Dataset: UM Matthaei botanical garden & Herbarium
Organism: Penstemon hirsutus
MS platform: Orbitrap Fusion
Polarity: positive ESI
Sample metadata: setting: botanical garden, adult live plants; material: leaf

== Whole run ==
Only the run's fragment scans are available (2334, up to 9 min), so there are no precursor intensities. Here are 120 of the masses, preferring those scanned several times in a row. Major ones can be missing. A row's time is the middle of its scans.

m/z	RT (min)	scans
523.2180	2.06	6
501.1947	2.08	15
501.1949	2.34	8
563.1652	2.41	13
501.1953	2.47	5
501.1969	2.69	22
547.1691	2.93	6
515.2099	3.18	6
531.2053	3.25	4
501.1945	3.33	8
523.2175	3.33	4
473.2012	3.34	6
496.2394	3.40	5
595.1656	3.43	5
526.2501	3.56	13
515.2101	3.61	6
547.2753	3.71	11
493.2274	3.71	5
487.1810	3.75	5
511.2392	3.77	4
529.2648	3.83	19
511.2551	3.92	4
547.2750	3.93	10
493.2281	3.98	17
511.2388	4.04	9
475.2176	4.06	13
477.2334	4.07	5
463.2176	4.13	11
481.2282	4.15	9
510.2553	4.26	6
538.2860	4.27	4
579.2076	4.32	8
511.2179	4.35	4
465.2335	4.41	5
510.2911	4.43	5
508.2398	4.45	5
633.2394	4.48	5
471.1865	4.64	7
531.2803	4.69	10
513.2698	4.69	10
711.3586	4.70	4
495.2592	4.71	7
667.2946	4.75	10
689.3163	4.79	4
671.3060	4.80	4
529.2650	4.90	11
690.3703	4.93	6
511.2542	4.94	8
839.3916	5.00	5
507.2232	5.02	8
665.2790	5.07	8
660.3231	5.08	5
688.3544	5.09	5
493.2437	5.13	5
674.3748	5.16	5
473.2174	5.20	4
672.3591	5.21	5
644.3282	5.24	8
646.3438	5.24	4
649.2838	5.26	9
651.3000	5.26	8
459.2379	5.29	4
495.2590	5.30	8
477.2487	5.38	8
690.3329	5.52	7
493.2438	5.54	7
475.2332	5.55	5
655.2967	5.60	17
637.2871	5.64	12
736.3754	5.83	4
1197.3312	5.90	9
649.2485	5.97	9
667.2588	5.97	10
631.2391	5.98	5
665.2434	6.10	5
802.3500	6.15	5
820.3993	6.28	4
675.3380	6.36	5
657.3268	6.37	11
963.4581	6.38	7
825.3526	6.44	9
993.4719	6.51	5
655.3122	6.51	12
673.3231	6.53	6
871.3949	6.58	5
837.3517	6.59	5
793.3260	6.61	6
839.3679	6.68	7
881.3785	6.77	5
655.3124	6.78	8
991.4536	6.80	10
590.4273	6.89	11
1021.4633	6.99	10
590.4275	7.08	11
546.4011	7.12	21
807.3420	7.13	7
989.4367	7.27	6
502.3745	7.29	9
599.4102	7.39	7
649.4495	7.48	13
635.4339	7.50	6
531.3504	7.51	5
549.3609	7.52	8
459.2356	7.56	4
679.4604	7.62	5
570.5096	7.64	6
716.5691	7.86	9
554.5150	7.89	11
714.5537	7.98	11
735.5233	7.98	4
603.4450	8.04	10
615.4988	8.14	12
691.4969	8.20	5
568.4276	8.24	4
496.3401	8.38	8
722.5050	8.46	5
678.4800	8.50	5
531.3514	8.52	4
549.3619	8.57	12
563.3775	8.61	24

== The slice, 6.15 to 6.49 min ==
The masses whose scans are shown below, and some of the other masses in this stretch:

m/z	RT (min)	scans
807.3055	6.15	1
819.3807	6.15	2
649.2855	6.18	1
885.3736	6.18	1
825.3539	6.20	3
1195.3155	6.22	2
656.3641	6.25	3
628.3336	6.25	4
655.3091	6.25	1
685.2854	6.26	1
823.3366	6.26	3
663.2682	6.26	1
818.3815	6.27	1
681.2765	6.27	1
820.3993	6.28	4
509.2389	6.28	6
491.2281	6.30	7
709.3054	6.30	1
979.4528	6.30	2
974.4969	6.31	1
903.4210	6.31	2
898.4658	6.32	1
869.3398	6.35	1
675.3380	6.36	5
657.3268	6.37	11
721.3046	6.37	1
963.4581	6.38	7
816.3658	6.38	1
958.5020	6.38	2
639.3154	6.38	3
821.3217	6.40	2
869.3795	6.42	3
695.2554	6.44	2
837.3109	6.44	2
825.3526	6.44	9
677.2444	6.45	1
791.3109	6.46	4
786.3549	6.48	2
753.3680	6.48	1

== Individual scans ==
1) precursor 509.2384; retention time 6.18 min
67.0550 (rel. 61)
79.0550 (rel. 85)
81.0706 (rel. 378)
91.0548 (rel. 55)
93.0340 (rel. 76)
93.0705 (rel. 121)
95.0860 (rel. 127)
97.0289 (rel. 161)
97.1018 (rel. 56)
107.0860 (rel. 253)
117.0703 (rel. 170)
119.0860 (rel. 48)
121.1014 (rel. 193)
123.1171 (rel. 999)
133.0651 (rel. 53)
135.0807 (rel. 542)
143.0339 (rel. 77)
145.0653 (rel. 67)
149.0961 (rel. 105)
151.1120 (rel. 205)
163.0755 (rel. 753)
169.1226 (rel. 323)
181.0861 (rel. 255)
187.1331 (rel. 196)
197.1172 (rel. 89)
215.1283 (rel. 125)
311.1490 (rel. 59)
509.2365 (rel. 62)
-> Likely formula C26H36O10 ([M+H]+, ion C26H37O10+). Estimated probability 0.86.
Peak assignments: m/z 67.0550 C5H7+ | m/z 79.0550 C6H7+ | m/z 81.0706 C6H9+ | m/z 91.0548 C7H7+ | m/z 93.0340 C6H5O+ | m/z 93.0705 C7H9+ | m/z 95.0860 C7H11+ | m/z 97.0289 C5H5O2+ | m/z 97.1018 C7H13+ | m/z 107.0860 C8H11+ | m/z 117.0703 C9H9+ | m/z 119.0860 C9H11+ | m/z 123.1171 C9H15+ | m/z 133.0651 C9H9O+ | m/z 143.0339 C6H7O4+ | m/z 145.0653 C10H9O+ | m/z 151.1120 C10H15O+ | m/z 169.1226 C10H17O2+ | m/z 181.0861 C10H13O3+ | m/z 187.1331 C10H19O3+ | m/z 197.1172 C11H17O3+ | m/z 215.1283 C11H19O4+ | m/z 311.1490 C16H23O6+ | m/z 509.2365 precursor

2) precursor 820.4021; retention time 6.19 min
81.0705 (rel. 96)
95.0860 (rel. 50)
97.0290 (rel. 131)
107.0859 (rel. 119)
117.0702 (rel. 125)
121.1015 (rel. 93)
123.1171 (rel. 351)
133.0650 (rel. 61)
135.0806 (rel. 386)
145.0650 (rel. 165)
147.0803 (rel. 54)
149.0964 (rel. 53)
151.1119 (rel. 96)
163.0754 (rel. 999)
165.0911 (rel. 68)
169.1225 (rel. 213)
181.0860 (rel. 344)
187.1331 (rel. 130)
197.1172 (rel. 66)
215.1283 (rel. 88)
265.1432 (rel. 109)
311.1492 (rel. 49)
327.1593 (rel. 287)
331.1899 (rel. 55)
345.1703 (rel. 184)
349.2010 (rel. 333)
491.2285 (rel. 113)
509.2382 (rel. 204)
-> Low-mass fragments fit 151.1119 C10H15O+, 123.1171 C9H15+, 117.0702 C9H9+, 107.0859 C8H11+, 97.0290 C5H5O2+, 81.0705 C6H9+.

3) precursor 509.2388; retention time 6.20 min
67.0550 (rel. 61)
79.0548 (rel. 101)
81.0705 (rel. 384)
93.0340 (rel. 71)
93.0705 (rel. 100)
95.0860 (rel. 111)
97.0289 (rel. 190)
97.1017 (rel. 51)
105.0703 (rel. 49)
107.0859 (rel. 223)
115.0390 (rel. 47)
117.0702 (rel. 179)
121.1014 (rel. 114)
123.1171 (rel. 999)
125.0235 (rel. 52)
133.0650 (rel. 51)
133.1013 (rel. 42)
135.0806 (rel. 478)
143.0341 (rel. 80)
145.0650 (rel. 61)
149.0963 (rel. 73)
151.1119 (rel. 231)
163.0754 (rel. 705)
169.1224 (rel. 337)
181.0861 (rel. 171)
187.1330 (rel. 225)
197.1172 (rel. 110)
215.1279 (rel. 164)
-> Likely formula C26H36O10 ([M+H]+, ion C26H37O10+). Estimated probability 0.86.
Peak assignments: m/z 67.0550 C5H7+ | m/z 79.0548 C6H7+ | m/z 81.0705 C6H9+ | m/z 93.0340 C6H5O+ | m/z 93.0705 C7H9+ | m/z 95.0860 C7H11+ | m/z 97.0289 C5H5O2+ | m/z 97.1017 C7H13+ | m/z 105.0703 C8H9+ | m/z 107.0859 C8H11+ | m/z 115.0390 C5H7O3+ | m/z 117.0702 C9H9+ | m/z 123.1171 C9H15+ | m/z 125.0235 C6H5O3+ | m/z 133.0650 C9H9O+ | m/z 133.1013 C10H13+ | m/z 143.0341 C6H7O4+ | m/z 145.0650 C10H9O+ | m/z 151.1119 C10H15O+ | m/z 169.1224 C10H17O2+ | m/z 181.0861 C10H13O3+ | m/z 187.1330 C10H19O3+ | m/z 197.1172 C11H17O3+ | m/z 215.1279 C11H19O4+

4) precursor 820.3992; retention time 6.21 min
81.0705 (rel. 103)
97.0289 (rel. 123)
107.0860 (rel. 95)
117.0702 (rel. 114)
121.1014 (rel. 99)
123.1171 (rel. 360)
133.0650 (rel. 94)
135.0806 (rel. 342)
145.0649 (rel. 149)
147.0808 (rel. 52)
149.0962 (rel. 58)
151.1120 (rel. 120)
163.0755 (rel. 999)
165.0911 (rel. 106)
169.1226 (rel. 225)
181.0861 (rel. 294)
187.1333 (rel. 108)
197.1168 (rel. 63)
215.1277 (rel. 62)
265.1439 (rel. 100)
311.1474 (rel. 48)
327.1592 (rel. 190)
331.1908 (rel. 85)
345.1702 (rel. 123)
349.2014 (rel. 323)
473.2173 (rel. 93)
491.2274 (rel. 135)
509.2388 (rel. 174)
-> Low-mass fragments fit 169.1226 C10H17O2+, 151.1120 C10H15O+, 123.1171 C9H15+, 117.0702 C9H9+, 107.0860 C8H11+, 97.0289 C5H5O2+, 81.0705 C6H9+.

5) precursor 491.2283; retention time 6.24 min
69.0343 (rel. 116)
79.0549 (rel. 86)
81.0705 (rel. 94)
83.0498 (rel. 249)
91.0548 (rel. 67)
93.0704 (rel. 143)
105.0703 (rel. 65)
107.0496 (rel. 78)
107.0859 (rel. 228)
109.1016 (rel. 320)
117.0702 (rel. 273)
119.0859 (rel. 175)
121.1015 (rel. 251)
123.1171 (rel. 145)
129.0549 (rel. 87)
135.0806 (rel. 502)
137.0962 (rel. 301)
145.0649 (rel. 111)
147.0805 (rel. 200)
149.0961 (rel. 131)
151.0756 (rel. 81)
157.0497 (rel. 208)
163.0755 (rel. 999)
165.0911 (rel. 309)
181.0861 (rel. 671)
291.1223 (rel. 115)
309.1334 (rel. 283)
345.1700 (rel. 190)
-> Ion formula probably C26H35O9+. Estimated probability 0.52.
Peak assignments: m/z 69.0343 C4H5O+ | m/z 79.0549 C6H7+ | m/z 81.0705 C6H9+ | m/z 83.0498 C5H7O+ | m/z 91.0548 C7H7+ | m/z 93.0704 C7H9+ | m/z 105.0703 C8H9+ | m/z 107.0496 C7H7O+ | m/z 107.0859 C8H11+ | m/z 109.1016 C8H13+ | m/z 117.0702 C9H9+ | m/z 119.0859 C9H11+ | m/z 123.1171 C9H15+ | m/z 129.0549 C6H9O3+ | m/z 137.0962 C9H13O+ | m/z 145.0649 C10H9O+ | m/z 151.0756 C9H11O2+ | m/z 157.0497 C7H9O4+ | m/z 181.0861 C10H13O3+ | m/z 291.1223 C16H19O5+ | m/z 309.1334 C16H21O6+ | m/z 345.1700 C20H25O5+

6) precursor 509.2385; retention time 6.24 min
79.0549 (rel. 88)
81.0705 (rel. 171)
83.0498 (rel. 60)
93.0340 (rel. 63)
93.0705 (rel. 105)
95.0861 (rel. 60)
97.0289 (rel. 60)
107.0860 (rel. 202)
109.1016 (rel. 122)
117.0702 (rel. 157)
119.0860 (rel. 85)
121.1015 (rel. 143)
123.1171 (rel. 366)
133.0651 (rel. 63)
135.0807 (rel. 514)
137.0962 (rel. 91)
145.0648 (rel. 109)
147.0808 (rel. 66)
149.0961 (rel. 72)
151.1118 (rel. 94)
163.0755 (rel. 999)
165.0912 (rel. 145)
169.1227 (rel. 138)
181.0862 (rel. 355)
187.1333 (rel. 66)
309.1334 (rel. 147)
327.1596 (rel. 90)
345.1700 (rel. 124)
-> Ion formula C26H37O10+; adduct and structure open. Estimated probability 0.99.
Peak assignments: m/z 79.0549 C6H7+ | m/z 81.0705 C6H9+ | m/z 83.0498 C5H7O+ | m/z 93.0340 C6H5O+ | m/z 93.0705 C7H9+ | m/z 95.0861 C7H11+ | m/z 97.0289 C5H5O2+ | m/z 107.0860 C8H11+ | m/z 109.1016 C8H13+ | m/z 117.0702 C9H9+ | m/z 119.0860 C9H11+ | m/z 123.1171 C9H15+ | m/z 133.0651 C9H9O+ | m/z 137.0962 C9H13O+ | m/z 145.0648 C10H9O+ | m/z 151.1118 C10H15O+ | m/z 169.1227 C10H17O2+ | m/z 181.0862 C10H13O3+ | m/z 187.1333 C10H19O3+ | m/z 309.1334 C16H21O6+ | m/z 327.1596 C20H23O4+ | m/z 345.1700 C20H25O5+

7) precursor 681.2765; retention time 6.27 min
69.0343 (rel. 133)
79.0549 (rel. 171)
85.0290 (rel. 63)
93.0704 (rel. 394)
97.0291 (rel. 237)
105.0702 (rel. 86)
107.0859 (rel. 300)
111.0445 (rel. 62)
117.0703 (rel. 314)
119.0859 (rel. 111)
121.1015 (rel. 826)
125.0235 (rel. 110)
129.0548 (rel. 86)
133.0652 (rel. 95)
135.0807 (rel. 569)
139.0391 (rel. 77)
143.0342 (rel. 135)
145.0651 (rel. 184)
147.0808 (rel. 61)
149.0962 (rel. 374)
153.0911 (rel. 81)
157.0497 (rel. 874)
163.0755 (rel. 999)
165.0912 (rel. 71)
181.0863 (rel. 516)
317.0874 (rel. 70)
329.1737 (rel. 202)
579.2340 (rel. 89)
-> Candidate ion formulas, none certain: C33H45O15+ 0.76. If right, neutral C33H44O15, [M+H]+. Under C33H45O15+: assigned ions: 329.1737 C20H25O4+, 317.0874 C13H17O9+, 181.0863 C10H13O3+, 157.0497 C7H9O4+, 153.0911 C9H13O2+, 145.0651 C10H9O+, 143.0342 C6H7O4+, 139.0391 C7H7O3+, 133.0652 C9H9O+, 129.0548 C6H9O3+, 125.0235 C6H5O3+, 119.0859 C9H11+, 117.0703 C9H9+, 111.0445 C6H7O2+, 107.0859 C8H11+, 105.0702 C8H9+, 97.0291 C5H5O2+, 93.0704 C7H9+, 85.0290 C4H5O2+, 79.0549 C6H7+, 69.0343 C4H5O+.

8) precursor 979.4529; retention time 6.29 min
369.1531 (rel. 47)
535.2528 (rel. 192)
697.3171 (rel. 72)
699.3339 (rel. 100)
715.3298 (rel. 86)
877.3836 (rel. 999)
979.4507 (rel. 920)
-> Ion formula probably C47H72NaO20+. Estimated probability 0.69.
Peak assignments: m/z 697.3171 C36H50NaO12+ | m/z 699.3339 C36H52NaO12+ | m/z 979.4507 precursor

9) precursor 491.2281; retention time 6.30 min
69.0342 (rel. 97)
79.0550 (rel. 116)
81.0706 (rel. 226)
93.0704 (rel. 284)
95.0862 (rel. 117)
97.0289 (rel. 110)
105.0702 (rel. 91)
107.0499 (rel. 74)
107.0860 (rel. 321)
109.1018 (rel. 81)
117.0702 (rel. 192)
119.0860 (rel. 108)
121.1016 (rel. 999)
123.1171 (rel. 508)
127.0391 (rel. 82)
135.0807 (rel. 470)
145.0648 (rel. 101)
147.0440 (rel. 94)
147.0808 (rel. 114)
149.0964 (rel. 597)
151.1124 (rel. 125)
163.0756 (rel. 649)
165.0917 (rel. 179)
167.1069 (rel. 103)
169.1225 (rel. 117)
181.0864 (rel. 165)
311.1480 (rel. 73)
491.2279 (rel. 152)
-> Ion formula C26H35O9+; adduct and structure open. Estimated probability 0.91.
Peak assignments: m/z 69.0342 C4H5O+ | m/z 79.0550 C6H7+ | m/z 81.0706 C6H9+ | m/z 93.0704 C7H9+ | m/z 95.0862 C7H11+ | m/z 97.0289 C5H5O2+ | m/z 105.0702 C8H9+ | m/z 107.0499 C7H7O+ | m/z 107.0860 C8H11+ | m/z 109.1018 C8H13+ | m/z 117.0702 C9H9+ | m/z 119.0860 C9H11+ | m/z 123.1171 C9H15+ | m/z 127.0391 C6H7O3+ | m/z 145.0648 C10H9O+ | m/z 147.0440 C9H7O2+ | m/z 151.1124 C10H15O+ | m/z 169.1225 C10H17O2+ | m/z 181.0864 C10H13O3+ | m/z 311.1480 C16H23O6+ | m/z 491.2279 precursor

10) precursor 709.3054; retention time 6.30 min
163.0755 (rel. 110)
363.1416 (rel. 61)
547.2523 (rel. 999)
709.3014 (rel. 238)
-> Neutral losses: C6H10O5 to 547.2523. Candidate ion formulas, none certain: C29H50N4O14P+ 0.09.

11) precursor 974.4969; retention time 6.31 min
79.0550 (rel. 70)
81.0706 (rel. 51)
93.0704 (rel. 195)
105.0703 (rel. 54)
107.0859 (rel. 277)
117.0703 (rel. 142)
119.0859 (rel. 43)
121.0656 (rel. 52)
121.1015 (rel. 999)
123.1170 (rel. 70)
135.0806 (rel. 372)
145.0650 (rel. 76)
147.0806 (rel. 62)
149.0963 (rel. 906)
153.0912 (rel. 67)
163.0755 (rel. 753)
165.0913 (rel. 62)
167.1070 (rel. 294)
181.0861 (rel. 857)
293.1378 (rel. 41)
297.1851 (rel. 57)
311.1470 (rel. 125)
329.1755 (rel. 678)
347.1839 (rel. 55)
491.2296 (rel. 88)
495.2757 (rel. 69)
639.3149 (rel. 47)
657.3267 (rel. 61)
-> Ion formula probably C47H76NO20+. Estimated probability 0.52.
Candidates for C47H72O20 [M+NH4]+, with the chance of each: 0.13 CC1(C)CCC2(C(=O)O)C(O)CC3(C)C(=CCC4C5(C)CCC(OC6OC(C(=O)O)C(O)C(OC7OCC(O)C(O)C7OC7OC(CO)C(O)C(O)C7O)C6O)C(C)(C=O)C5CCC43C)C2C1 | 0.06 Betavulgaroside III, CC1(C)CCC2(C(=O)OC3OC(CO)C(O)C(O)C3O)CCC3(C)C(=CCC4C5(C)CCC(OC6OC(C(=O)O)C(O)C(OC(OCC(=O)O)C(O)C(=O)O)C6O)C(C)(C)C5CCC43C)C2C1 | 0.81 none of these
Peak assignments: m/z 79.0550 C6H7+ | m/z 81.0706 C6H9+ | m/z 93.0704 C7H9+ | m/z 105.0703 C8H9+ | m/z 107.0859 C8H11+ | m/z 117.0703 C9H9+ | m/z 119.0859 C9H11+ | m/z 121.0656 C8H9O+ | m/z 123.1170 C9H15+ | m/z 145.0650 C10H9O+ | m/z 153.0912 C9H13O2+ | m/z 181.0861 C10H13O3+ | m/z 293.1378 C16H21O5+ | m/z 297.1851 C20H25O2+ | m/z 329.1755 C20H25O4+ | m/z 347.1839 C20H27O5+ | m/z 491.2296 C26H35O9+ | m/z 495.2757 C30H39O6+

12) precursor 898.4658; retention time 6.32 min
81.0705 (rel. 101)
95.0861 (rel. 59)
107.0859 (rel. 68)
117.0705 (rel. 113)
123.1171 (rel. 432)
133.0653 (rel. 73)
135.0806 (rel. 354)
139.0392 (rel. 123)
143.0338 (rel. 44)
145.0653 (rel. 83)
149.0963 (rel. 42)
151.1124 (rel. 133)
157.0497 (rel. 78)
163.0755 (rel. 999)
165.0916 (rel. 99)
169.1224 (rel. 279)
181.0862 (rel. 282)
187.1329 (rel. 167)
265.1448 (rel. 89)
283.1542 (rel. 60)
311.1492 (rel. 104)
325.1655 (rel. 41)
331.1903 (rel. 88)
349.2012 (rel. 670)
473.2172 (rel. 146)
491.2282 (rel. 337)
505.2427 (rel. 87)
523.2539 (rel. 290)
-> Low-mass fragments fit 151.1124 C10H15O+, 139.0392 C7H7O3+, 123.1171 C9H15+, 117.0705 C9H9+, 107.0859 C8H11+, 95.0861 C7H11+, 81.0705 C6H9+.

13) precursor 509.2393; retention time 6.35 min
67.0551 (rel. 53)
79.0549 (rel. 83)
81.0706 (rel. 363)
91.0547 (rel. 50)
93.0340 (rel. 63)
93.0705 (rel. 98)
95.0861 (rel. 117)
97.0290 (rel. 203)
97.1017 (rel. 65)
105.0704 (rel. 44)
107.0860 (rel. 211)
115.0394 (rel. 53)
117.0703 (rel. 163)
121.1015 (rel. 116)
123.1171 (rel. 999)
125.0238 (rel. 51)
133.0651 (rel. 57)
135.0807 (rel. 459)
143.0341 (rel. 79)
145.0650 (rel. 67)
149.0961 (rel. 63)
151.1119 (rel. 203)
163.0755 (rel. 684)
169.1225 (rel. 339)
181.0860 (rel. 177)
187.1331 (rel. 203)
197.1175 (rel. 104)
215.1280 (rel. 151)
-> Likely formula C26H36O10 ([M+H]+, ion C26H37O10+). Estimated probability 0.86.
Peak assignments: m/z 67.0551 C5H7+ | m/z 79.0549 C6H7+ | m/z 81.0706 C6H9+ | m/z 91.0547 C7H7+ | m/z 93.0340 C6H5O+ | m/z 93.0705 C7H9+ | m/z 95.0861 C7H11+ | m/z 97.0290 C5H5O2+ | m/z 97.1017 C7H13+ | m/z 105.0704 C8H9+ | m/z 107.0860 C8H11+ | m/z 115.0394 C5H7O3+ | m/z 117.0703 C9H9+ | m/z 123.1171 C9H15+ | m/z 125.0238 C6H5O3+ | m/z 133.0651 C9H9O+ | m/z 143.0341 C6H7O4+ | m/z 145.0650 C10H9O+ | m/z 151.1119 C10H15O+ | m/z 169.1225 C10H17O2+ | m/z 181.0860 C10H13O3+ | m/z 187.1331 C10H19O3+ | m/z 197.1175 C11H17O3+ | m/z 215.1280 C11H19O4+

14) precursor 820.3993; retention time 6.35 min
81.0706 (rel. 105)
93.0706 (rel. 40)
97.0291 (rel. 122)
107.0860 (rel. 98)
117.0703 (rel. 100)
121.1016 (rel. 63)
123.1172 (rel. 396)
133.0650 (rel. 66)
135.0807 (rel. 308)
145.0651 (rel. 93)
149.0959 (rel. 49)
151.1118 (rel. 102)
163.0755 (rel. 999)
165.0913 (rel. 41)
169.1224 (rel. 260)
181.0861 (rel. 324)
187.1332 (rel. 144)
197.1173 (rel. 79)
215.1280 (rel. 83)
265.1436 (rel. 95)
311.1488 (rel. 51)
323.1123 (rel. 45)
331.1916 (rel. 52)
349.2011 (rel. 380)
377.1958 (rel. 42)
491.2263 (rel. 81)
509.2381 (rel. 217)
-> Likely formula C38H58O18 ([M+NH4]+, ion C38H62NO18+). This scan alone may not settle the call. Estimated probability 0.82.
Peak assignments: m/z 81.0706 C6H9+ | m/z 93.0706 C7H9+ | m/z 97.0291 C5H5O2+ | m/z 107.0860 C8H11+ | m/z 117.0703 C9H9+ | m/z 123.1172 C9H15+ | m/z 133.0650 C9H9O+ | m/z 145.0651 C10H9O+ | m/z 151.1118 C10H15O+ | m/z 169.1224 C10H17O2+ | m/z 181.0861 C10H13O3+ | m/z 187.1332 C10H19O3+ | m/z 197.1173 C11H17O3+ | m/z 215.1280 C11H19O4+ | m/z 265.1436 C15H21O4+ | m/z 311.1488 C16H23O6+ | m/z 323.1123 C16H19O7+ | m/z 331.1916 C20H27O4+ | m/z 349.2011 C20H29O5+ | m/z 377.1958 C21H29O6+ | m/z 491.2263 C26H35O9+ | m/z 509.2381 C26H37O10+

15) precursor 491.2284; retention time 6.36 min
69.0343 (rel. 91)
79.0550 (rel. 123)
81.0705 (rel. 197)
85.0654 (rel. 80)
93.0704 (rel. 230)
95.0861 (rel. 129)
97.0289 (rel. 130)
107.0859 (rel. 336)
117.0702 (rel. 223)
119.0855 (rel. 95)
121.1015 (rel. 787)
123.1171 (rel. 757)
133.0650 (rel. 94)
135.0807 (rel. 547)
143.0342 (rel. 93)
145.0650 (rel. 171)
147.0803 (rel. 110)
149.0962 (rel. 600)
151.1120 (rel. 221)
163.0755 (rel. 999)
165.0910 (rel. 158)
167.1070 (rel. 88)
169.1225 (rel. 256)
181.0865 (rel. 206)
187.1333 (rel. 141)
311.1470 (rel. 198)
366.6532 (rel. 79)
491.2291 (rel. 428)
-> Ion formula probably C26H35O9+. Estimated probability 0.82.
Peak assignments: m/z 69.0343 C4H5O+ | m/z 79.0550 C6H7+ | m/z 81.0705 C6H9+ | m/z 85.0654 C5H9O+ | m/z 93.0704 C7H9+ | m/z 95.0861 C7H11+ | m/z 97.0289 C5H5O2+ | m/z 107.0859 C8H11+ | m/z 117.0702 C9H9+ | m/z 119.0855 C9H11+ | m/z 123.1171 C9H15+ | m/z 133.0650 C9H9O+ | m/z 143.0342 C6H7O4+ | m/z 145.0650 C10H9O+ | m/z 151.1120 C10H15O+ | m/z 169.1225 C10H17O2+ | m/z 181.0865 C10H13O3+ | m/z 187.1333 C10H19O3+ | m/z 491.2291 precursor

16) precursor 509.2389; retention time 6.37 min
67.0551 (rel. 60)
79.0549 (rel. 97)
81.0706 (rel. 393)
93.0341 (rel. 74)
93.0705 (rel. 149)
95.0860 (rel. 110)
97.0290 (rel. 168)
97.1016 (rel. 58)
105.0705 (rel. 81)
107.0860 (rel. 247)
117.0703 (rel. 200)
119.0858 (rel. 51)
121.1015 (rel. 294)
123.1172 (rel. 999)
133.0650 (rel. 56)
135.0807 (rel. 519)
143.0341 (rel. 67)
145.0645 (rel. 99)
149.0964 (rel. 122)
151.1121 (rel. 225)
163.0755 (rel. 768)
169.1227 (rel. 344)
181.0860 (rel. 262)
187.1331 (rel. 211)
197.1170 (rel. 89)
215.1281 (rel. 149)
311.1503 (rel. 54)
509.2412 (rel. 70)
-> Likely formula C26H36O10 ([M+H]+, ion C26H37O10+). Estimated probability 0.86.
Peak assignments: m/z 67.0551 C5H7+ | m/z 79.0549 C6H7+ | m/z 81.0706 C6H9+ | m/z 93.0341 C6H5O+ | m/z 93.0705 C7H9+ | m/z 95.0860 C7H11+ | m/z 97.0290 C5H5O2+ | m/z 97.1016 C7H13+ | m/z 105.0705 C8H9+ | m/z 107.0860 C8H11+ | m/z 117.0703 C9H9+ | m/z 119.0858 C9H11+ | m/z 123.1172 C9H15+ | m/z 133.0650 C9H9O+ | m/z 143.0341 C6H7O4+ | m/z 145.0645 C10H9O+ | m/z 151.1121 C10H15O+ | m/z 169.1227 C10H17O2+ | m/z 181.0860 C10H13O3+ | m/z 187.1331 C10H19O3+ | m/z 197.1170 C11H17O3+ | m/z 215.1281 C11H19O4+ | m/z 311.1503 C16H23O6+ | m/z 509.2412 precursor

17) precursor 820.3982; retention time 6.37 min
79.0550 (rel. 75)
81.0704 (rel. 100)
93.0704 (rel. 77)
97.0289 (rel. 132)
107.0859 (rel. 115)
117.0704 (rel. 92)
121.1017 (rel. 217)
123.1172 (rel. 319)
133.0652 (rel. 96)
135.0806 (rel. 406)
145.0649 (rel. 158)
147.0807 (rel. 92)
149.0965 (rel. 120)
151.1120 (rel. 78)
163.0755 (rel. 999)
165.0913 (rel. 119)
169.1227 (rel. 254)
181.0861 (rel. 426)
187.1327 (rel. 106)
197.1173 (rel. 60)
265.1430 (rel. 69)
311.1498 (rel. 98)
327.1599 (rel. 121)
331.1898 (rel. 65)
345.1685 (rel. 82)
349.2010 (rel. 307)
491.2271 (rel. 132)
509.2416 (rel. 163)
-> Likely formula C38H58O18 ([M+NH4]+, ion C38H62NO18+). This scan alone may not settle the call. Estimated probability 0.73.
Peak assignments: m/z 79.0550 C6H7+ | m/z 81.0704 C6H9+ | m/z 93.0704 C7H9+ | m/z 97.0289 C5H5O2+ | m/z 107.0859 C8H11+ | m/z 117.0704 C9H9+ | m/z 123.1172 C9H15+ | m/z 133.0652 C9H9O+ | m/z 145.0649 C10H9O+ | m/z 151.1120 C10H15O+ | m/z 169.1227 C10H17O2+ | m/z 181.0861 C10H13O3+ | m/z 187.1327 C10H19O3+ | m/z 197.1173 C11H17O3+ | m/z 265.1430 C15H21O4+ | m/z 311.1498 C16H23O6+ | m/z 327.1599 C20H23O4+ | m/z 331.1898 C20H27O4+ | m/z 345.1685 C20H25O5+ | m/z 349.2010 C20H29O5+ | m/z 491.2271 C26H35O9+

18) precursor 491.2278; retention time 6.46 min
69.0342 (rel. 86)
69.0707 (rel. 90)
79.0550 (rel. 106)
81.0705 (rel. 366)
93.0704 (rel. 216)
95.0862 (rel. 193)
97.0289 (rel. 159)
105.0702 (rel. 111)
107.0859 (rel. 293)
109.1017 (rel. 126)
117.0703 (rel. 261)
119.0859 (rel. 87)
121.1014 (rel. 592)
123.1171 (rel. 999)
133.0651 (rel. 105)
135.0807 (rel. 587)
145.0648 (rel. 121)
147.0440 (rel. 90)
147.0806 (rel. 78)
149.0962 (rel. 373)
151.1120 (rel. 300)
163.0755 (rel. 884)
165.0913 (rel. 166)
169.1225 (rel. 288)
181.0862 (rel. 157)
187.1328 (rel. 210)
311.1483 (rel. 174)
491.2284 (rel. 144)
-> Ion formula C26H35O9+; adduct and structure open. Estimated probability 0.91.
Peak assignments: m/z 69.0342 C4H5O+ | m/z 69.0707 C5H9+ | m/z 79.0550 C6H7+ | m/z 81.0705 C6H9+ | m/z 93.0704 C7H9+ | m/z 95.0862 C7H11+ | m/z 97.0289 C5H5O2+ | m/z 105.0702 C8H9+ | m/z 107.0859 C8H11+ | m/z 109.1017 C8H13+ | m/z 117.0703 C9H9+ | m/z 119.0859 C9H11+ | m/z 123.1171 C9H15+ | m/z 133.0651 C9H9O+ | m/z 145.0648 C10H9O+ | m/z 147.0440 C9H7O2+ | m/z 151.1120 C10H15O+ | m/z 169.1225 C10H17O2+ | m/z 181.0862 C10H13O3+ | m/z 187.1328 C10H19O3+ | m/z 311.1483 C16H23O6+ | m/z 491.2284 precursor

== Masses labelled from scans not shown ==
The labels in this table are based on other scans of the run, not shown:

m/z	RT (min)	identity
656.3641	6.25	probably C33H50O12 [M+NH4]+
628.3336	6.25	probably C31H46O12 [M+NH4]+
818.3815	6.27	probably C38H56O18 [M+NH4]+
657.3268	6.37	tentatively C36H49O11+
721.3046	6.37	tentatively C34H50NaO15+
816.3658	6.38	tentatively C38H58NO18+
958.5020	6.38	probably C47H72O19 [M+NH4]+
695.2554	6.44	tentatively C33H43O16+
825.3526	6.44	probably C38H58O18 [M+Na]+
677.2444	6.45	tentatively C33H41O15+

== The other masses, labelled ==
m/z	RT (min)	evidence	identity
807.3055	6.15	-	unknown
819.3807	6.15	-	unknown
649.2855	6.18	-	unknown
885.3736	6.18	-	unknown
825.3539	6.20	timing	probably [M+Na]+ of the molecule that gives 820.3993 (C38H58O18)
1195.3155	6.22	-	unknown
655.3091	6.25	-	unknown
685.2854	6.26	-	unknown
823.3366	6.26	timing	probably [M+Na]+ of the molecule that gives 818.3815 (C38H56O18)
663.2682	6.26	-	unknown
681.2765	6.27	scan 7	unknown
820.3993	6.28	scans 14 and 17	probably C38H58O18 [M+NH4]+
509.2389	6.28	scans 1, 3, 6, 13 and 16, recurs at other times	probably C26H36O10 [M+H]+ (perhaps background, or a peak's tail)
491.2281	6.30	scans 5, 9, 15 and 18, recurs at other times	tentatively C26H35O9+ (perhaps background, or a peak's tail)
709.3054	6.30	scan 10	unknown
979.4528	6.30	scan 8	tentatively C47H72NaO20+
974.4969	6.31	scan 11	tentatively C47H76NO20+
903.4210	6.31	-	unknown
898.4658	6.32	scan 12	unknown
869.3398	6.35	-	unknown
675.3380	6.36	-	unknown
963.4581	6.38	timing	probably [M+Na]+ of the molecule that gives 958.5020 (C47H72O19)
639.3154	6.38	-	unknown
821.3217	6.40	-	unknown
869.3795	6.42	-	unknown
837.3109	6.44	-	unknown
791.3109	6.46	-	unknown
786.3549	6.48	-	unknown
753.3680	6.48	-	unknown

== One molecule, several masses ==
- At 6.27 min, 2 masses probably come from one molecule, C38H56O18: 818.3815 [M+NH4]+ and 823.3366 [M+Na]+.
- At 6.28 min, 2 masses probably come from one molecule, C38H58O18: 820.3993 [M+NH4]+ and 825.3539 [M+Na]+.
- At 6.38 min, 2 masses probably come from one molecule, C47H72O19: 958.5020 [M+NH4]+ and 963.4581 [M+Na]+.